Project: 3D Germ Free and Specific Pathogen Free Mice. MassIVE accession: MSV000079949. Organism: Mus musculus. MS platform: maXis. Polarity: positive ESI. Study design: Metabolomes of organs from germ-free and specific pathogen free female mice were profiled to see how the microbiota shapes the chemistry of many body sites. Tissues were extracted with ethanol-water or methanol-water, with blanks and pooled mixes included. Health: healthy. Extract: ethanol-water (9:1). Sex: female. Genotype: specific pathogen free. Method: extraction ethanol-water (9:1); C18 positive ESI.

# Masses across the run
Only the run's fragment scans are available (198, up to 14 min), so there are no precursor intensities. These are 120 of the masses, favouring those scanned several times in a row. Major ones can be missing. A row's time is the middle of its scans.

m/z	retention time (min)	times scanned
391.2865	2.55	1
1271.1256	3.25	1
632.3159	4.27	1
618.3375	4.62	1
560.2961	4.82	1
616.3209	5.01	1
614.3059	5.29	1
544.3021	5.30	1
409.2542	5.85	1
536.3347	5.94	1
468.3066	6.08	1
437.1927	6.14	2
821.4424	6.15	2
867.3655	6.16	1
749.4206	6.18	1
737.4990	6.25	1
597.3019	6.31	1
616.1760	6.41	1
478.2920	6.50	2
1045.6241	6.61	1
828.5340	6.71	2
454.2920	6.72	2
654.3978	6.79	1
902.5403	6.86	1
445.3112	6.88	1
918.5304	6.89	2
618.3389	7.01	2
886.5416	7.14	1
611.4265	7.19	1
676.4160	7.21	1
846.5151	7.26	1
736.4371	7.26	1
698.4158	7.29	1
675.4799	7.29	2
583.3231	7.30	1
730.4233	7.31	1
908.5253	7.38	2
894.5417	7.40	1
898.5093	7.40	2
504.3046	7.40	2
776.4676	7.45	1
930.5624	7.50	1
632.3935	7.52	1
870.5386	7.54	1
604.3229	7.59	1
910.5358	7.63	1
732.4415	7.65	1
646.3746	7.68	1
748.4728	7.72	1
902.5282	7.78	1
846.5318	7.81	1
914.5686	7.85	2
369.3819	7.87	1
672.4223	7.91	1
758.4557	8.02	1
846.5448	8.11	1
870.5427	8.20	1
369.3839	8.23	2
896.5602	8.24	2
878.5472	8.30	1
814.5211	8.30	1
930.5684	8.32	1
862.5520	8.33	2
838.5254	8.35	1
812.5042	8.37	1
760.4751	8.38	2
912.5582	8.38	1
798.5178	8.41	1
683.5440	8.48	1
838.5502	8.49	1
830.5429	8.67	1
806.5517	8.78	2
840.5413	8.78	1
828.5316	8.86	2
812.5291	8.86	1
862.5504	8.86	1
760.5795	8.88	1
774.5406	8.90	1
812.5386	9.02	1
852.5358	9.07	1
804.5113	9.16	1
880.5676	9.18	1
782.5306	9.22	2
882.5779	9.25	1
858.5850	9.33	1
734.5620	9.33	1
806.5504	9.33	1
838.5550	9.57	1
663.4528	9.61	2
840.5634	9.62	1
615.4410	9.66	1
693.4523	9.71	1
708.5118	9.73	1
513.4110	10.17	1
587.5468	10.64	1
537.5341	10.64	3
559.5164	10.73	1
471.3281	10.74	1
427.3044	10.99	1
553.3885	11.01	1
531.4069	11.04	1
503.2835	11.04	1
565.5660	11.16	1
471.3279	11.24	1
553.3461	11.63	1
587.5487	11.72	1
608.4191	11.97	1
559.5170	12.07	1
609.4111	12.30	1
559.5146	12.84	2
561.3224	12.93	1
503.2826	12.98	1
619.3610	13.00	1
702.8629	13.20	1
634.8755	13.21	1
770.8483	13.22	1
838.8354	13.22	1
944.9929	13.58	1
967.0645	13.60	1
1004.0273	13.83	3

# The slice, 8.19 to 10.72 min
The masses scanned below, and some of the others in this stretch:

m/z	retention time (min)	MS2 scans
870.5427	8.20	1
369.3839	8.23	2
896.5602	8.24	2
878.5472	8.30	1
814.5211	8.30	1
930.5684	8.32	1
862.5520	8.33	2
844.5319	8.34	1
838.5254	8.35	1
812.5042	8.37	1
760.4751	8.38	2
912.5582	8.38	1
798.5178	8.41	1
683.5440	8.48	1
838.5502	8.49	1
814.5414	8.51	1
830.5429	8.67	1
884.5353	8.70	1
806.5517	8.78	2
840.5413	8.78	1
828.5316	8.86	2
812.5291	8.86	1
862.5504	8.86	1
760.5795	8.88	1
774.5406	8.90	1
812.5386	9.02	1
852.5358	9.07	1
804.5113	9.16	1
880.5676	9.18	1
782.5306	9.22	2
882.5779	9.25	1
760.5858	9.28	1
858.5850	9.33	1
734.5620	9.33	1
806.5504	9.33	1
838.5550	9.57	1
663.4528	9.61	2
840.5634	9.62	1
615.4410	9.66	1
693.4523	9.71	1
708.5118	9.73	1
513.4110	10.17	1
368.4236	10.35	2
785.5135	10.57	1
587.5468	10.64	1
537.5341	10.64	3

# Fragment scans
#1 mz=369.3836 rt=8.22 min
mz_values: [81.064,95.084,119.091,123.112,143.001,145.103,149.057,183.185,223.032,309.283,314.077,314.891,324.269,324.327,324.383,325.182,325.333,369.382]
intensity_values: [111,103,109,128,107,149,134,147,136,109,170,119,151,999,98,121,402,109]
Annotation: Likely formula C23H48N2O ([M+H]+, ion C23H49N2O+).

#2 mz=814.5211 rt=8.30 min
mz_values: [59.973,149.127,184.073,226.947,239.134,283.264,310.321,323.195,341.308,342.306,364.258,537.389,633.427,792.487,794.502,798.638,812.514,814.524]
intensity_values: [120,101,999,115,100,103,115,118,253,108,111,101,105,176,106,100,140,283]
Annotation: Tentative composition C43H77NO11P+.
Peaks:
814.524 = precursor
633.427 = C37H62O6P+
537.389 = C28H58O7P+
341.308 = C24H39N+•
283.264 = C18H35O2+
226.947 = C3H2NO9P+•

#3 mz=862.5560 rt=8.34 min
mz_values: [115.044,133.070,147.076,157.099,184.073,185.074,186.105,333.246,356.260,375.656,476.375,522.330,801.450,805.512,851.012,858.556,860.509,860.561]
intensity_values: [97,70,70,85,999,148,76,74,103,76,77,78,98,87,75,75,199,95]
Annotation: Tentative composition C48H81NO10P+.
Peaks:
476.375 = C29H50NO4+
356.260 = C23H34NO2+
Ranked candidates for C48H80NO10P [M+H]+:
CCC=CCC=CCC(O)C=CC=CCC=CCCCC(=O)OC(COC(=O)CCCCCCCCCCc1oc(CCC)c(C)c1C)COP(=O)([O-])OCC[N+](C)(C)C, p=4%
CCC=CC(O)CC=CC=CCC=CCC=CCCCC(=O)OC(COC(=O)CCCCCCCCCCc1oc(CCC)c(C)c1C)COP(=O)([O-])OCC[N+](C)(C)C, p=3%
other, p=93%

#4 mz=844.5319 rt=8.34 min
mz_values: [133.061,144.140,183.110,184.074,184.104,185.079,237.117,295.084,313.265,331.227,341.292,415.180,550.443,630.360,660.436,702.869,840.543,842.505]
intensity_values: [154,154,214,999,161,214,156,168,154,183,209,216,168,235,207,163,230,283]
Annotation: No formula scored well. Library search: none.

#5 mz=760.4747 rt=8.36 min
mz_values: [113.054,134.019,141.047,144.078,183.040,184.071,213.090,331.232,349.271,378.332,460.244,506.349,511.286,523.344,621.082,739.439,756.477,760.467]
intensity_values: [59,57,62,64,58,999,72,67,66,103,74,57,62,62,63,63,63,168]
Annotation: No formula scored well. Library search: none.

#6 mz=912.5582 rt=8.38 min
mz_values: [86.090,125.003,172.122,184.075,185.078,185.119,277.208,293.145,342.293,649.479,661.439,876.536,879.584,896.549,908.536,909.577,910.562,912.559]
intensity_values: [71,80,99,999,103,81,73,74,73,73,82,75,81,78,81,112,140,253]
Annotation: Tentative composition C48H83NO13P+.
Peaks:
912.559 = precursor
876.536 = C48H79NO11P+ (loss of 2 H2O)

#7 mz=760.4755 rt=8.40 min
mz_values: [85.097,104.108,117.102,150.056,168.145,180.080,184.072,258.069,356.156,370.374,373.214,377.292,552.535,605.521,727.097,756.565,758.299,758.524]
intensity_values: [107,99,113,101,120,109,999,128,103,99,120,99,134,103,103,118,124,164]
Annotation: Fragments with one fitting formula: 117.102 C5H13N2O+, 104.108 C5H14NO+. No formula scored well. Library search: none.

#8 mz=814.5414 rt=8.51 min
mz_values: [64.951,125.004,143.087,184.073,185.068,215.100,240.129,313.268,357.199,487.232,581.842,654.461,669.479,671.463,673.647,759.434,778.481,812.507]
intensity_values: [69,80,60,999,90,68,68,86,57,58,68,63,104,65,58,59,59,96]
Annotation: Level 4: C47H77NO8P+.

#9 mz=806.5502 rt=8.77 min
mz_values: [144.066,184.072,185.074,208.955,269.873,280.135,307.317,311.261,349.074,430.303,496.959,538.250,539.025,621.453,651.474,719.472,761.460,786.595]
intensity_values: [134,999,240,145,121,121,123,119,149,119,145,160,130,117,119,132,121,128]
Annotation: Tentative composition C42H81NO11P+. A better scan would help confirm this.

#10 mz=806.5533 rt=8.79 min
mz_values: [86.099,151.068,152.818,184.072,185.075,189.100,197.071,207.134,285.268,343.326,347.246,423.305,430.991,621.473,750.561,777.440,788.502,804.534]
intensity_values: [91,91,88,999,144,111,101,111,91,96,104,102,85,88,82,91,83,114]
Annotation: Tentative composition C42H81NO11P+. Class: Glycerophospholipids.
Peaks:
750.561 = C40H81NO9P+ (loss of C2O2)
621.473 = C37H65O7+
347.246 = C21H33NO3+•

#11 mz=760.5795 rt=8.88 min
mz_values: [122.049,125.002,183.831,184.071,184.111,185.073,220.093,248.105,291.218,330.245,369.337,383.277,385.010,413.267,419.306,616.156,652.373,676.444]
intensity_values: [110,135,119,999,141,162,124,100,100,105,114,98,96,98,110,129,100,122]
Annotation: Tentative composition C42H83NO8P+. A better scan would help confirm this.

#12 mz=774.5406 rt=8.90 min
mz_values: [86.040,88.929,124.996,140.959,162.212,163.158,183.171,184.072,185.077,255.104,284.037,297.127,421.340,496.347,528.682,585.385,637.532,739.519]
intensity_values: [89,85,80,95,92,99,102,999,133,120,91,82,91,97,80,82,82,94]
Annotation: Tentative composition C45H77NO7P+.

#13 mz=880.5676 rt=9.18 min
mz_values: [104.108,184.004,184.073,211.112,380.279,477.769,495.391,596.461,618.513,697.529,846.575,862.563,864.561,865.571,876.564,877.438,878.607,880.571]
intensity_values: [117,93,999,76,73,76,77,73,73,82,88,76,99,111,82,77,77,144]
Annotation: Likely formula C48H82NO11P ([M+H]+, ion C48H83NO11P+). Class: Glycerophospholipids.
Peaks:
880.571 = precursor
862.563 = C48H81NO10P+ (loss of H2O)
380.279 = C22H38NO4+
211.112 = C15H15O+
104.108 = C5H14NO+

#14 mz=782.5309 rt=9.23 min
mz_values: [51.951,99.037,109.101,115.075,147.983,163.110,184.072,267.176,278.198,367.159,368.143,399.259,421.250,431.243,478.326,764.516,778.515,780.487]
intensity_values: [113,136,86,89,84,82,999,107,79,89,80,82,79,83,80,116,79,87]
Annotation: Tentative composition C43H77NO9P+.
Peaks:
478.326 = C24H49NO6P+
421.250 = C24H38O4P+
278.198 = C13H28NO5+
267.176 = C19H23O+
115.075 = C6H11O2+
109.101 = C8H13+

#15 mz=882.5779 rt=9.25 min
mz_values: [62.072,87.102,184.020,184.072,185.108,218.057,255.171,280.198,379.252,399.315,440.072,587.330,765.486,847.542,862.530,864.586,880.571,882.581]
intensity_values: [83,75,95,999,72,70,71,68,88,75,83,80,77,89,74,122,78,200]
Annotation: Tentative composition C48H83NO11P+. What was isolated is the M+2 isotope of that ion.

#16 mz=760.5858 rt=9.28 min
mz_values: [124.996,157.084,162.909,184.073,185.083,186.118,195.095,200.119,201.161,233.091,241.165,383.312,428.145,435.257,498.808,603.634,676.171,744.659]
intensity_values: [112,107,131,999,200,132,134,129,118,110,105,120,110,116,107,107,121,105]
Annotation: phosphatidylcholine; PC 34:1; C42H82NO8P; [M+H]+.
Peaks:
185.083 = C12H11NO+•

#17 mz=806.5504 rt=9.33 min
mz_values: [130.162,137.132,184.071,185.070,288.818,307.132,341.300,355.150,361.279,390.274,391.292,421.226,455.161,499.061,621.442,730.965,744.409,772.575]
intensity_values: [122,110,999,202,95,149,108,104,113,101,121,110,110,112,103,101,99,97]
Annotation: Fragments with one fitting formula: 137.132 C10H17+. No formula scored well. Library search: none.

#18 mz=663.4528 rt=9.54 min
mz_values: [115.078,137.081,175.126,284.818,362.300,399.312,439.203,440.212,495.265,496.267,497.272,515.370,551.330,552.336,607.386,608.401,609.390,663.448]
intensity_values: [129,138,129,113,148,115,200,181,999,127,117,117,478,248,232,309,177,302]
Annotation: [M+H]+ of C42H63O4P; probably Tris(2,4-di-tert-butylphenyl)phosphate, CC(C)(C)c1ccc(OP(=O)(Oc2ccc(C(C)(C)C)cc2C(C)(C)C)Oc2ccc(C(C)(C)C)cc2C(C)(C)C)c(C(C)(C)C)c1 or a near isomer. Class: Organic phosphoric acids and derivatives.
Peaks:
663.448 = precursor
608.401 = C38H57O4P+•
552.336 = C34H49O4P+•
551.330 = C34H48O4P+
515.370 = C39H47+
495.265 = C30H40O4P+
440.212 = C26H33O4P+•
439.203 = C26H32O4P+
Ranked candidates for C42H63O4P [M+H]+:
Tris(2,4-di-tert-butylphenyl)phosphate, CC(C)(C)c1ccc(OP(=O)(Oc2ccc(C(C)(C)C)cc2C(C)(C)C)Oc2ccc(C(C)(C)C)cc2C(C)(C)C)c(C(C)(C)C)c1, p=43%
tris(2,6-ditert-butylphenyl) phosphate, CC(C)(C)c1cccc(C(C)(C)C)c1OP(=O)(Oc1c(C(C)(C)C)cccc1C(C)(C)C)Oc1c(C(C)(C)C)cccc1C(C)(C)C, p=5%
other, p=52%

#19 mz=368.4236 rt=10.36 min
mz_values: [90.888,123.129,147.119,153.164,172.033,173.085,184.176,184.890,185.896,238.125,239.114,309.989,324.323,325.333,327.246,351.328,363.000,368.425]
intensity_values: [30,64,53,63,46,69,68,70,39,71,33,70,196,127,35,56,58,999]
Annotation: Tentative composition C25H54N+. A better scan would help confirm this.

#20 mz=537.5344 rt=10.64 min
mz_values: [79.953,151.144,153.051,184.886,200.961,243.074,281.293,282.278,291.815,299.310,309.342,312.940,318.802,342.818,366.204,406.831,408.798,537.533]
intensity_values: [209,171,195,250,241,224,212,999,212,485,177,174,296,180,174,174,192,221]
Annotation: Tentative composition C34H69N2O2+. Some main peaks are unassigned, so the spectrum may be mixed.

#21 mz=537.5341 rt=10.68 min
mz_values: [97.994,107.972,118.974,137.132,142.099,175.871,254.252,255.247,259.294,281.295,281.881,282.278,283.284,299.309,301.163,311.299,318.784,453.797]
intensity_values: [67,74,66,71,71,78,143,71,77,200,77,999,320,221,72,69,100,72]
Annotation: Tentative composition C34H69N2O2+.
Peaks:
282.278 = C18H36NO+
281.295 = C18H37N2+
137.132 = C10H17+
Ranked candidates for C34H68N2O2 [M+H]+:
N-[2-(hexadecanoylamino)ethyl]hexadecanamide, CCCCCCCCCCCCCCCC(=O)NCCNC(=O)CCCCCCCCCCCCCCC, p=29%
2-hexyl-N-[2-(2-hexyldecanoylamino)ethyl]decanamide, CCCCCCCCC(CCCCCC)C(=O)NCCNC(=O)C(CCCCCC)CCCCCCCC, p=5%
other, p=66%

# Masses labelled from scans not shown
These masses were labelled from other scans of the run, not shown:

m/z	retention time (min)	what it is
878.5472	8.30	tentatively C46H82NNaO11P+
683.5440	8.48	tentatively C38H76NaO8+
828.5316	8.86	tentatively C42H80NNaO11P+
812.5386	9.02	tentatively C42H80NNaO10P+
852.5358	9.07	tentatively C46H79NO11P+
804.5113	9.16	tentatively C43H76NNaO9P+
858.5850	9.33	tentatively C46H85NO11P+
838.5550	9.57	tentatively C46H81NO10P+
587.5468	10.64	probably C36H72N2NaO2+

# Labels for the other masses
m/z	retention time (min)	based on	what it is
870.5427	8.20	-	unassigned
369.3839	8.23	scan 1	probably C23H48N2O [M+H]+
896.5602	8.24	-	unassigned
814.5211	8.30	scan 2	tentatively C43H77NO11P+
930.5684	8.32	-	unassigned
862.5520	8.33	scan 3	tentatively C48H81NO10P+
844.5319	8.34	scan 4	unassigned
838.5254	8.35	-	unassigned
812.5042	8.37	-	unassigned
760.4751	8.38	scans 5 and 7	unassigned
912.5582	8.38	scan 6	tentatively C48H83NO13P+
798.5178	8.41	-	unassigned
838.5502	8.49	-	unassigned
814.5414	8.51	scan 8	C47H77NO8P+
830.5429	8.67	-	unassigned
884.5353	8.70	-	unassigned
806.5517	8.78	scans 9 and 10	tentatively C42H81NO11P+
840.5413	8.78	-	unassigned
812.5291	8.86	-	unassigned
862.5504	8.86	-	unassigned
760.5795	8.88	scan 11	tentatively C42H83NO8P+
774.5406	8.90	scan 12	tentatively C45H77NO7P+
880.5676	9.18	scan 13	probably C48H82NO11P [M+H]+
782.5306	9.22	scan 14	tentatively C43H77NO9P+
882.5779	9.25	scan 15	perhaps an isotope peak of C48H83NO11P+
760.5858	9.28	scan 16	PC 34:1, C42H82NO8P [M+H]+
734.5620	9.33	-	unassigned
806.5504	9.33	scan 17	unassigned
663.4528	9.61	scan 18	likely Tris(2,4-di-tert-butylphenyl)phosphate or an isomer, C42H63O4P [M+H]+, usually a lab contaminant
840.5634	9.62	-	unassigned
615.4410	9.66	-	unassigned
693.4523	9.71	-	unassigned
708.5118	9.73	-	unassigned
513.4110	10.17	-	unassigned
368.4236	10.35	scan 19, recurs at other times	tentatively C25H54N+ (perhaps background, or a peak's tail)
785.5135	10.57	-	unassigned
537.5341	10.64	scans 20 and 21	tentatively C34H69N2O2+ (the spectrum may be mixed)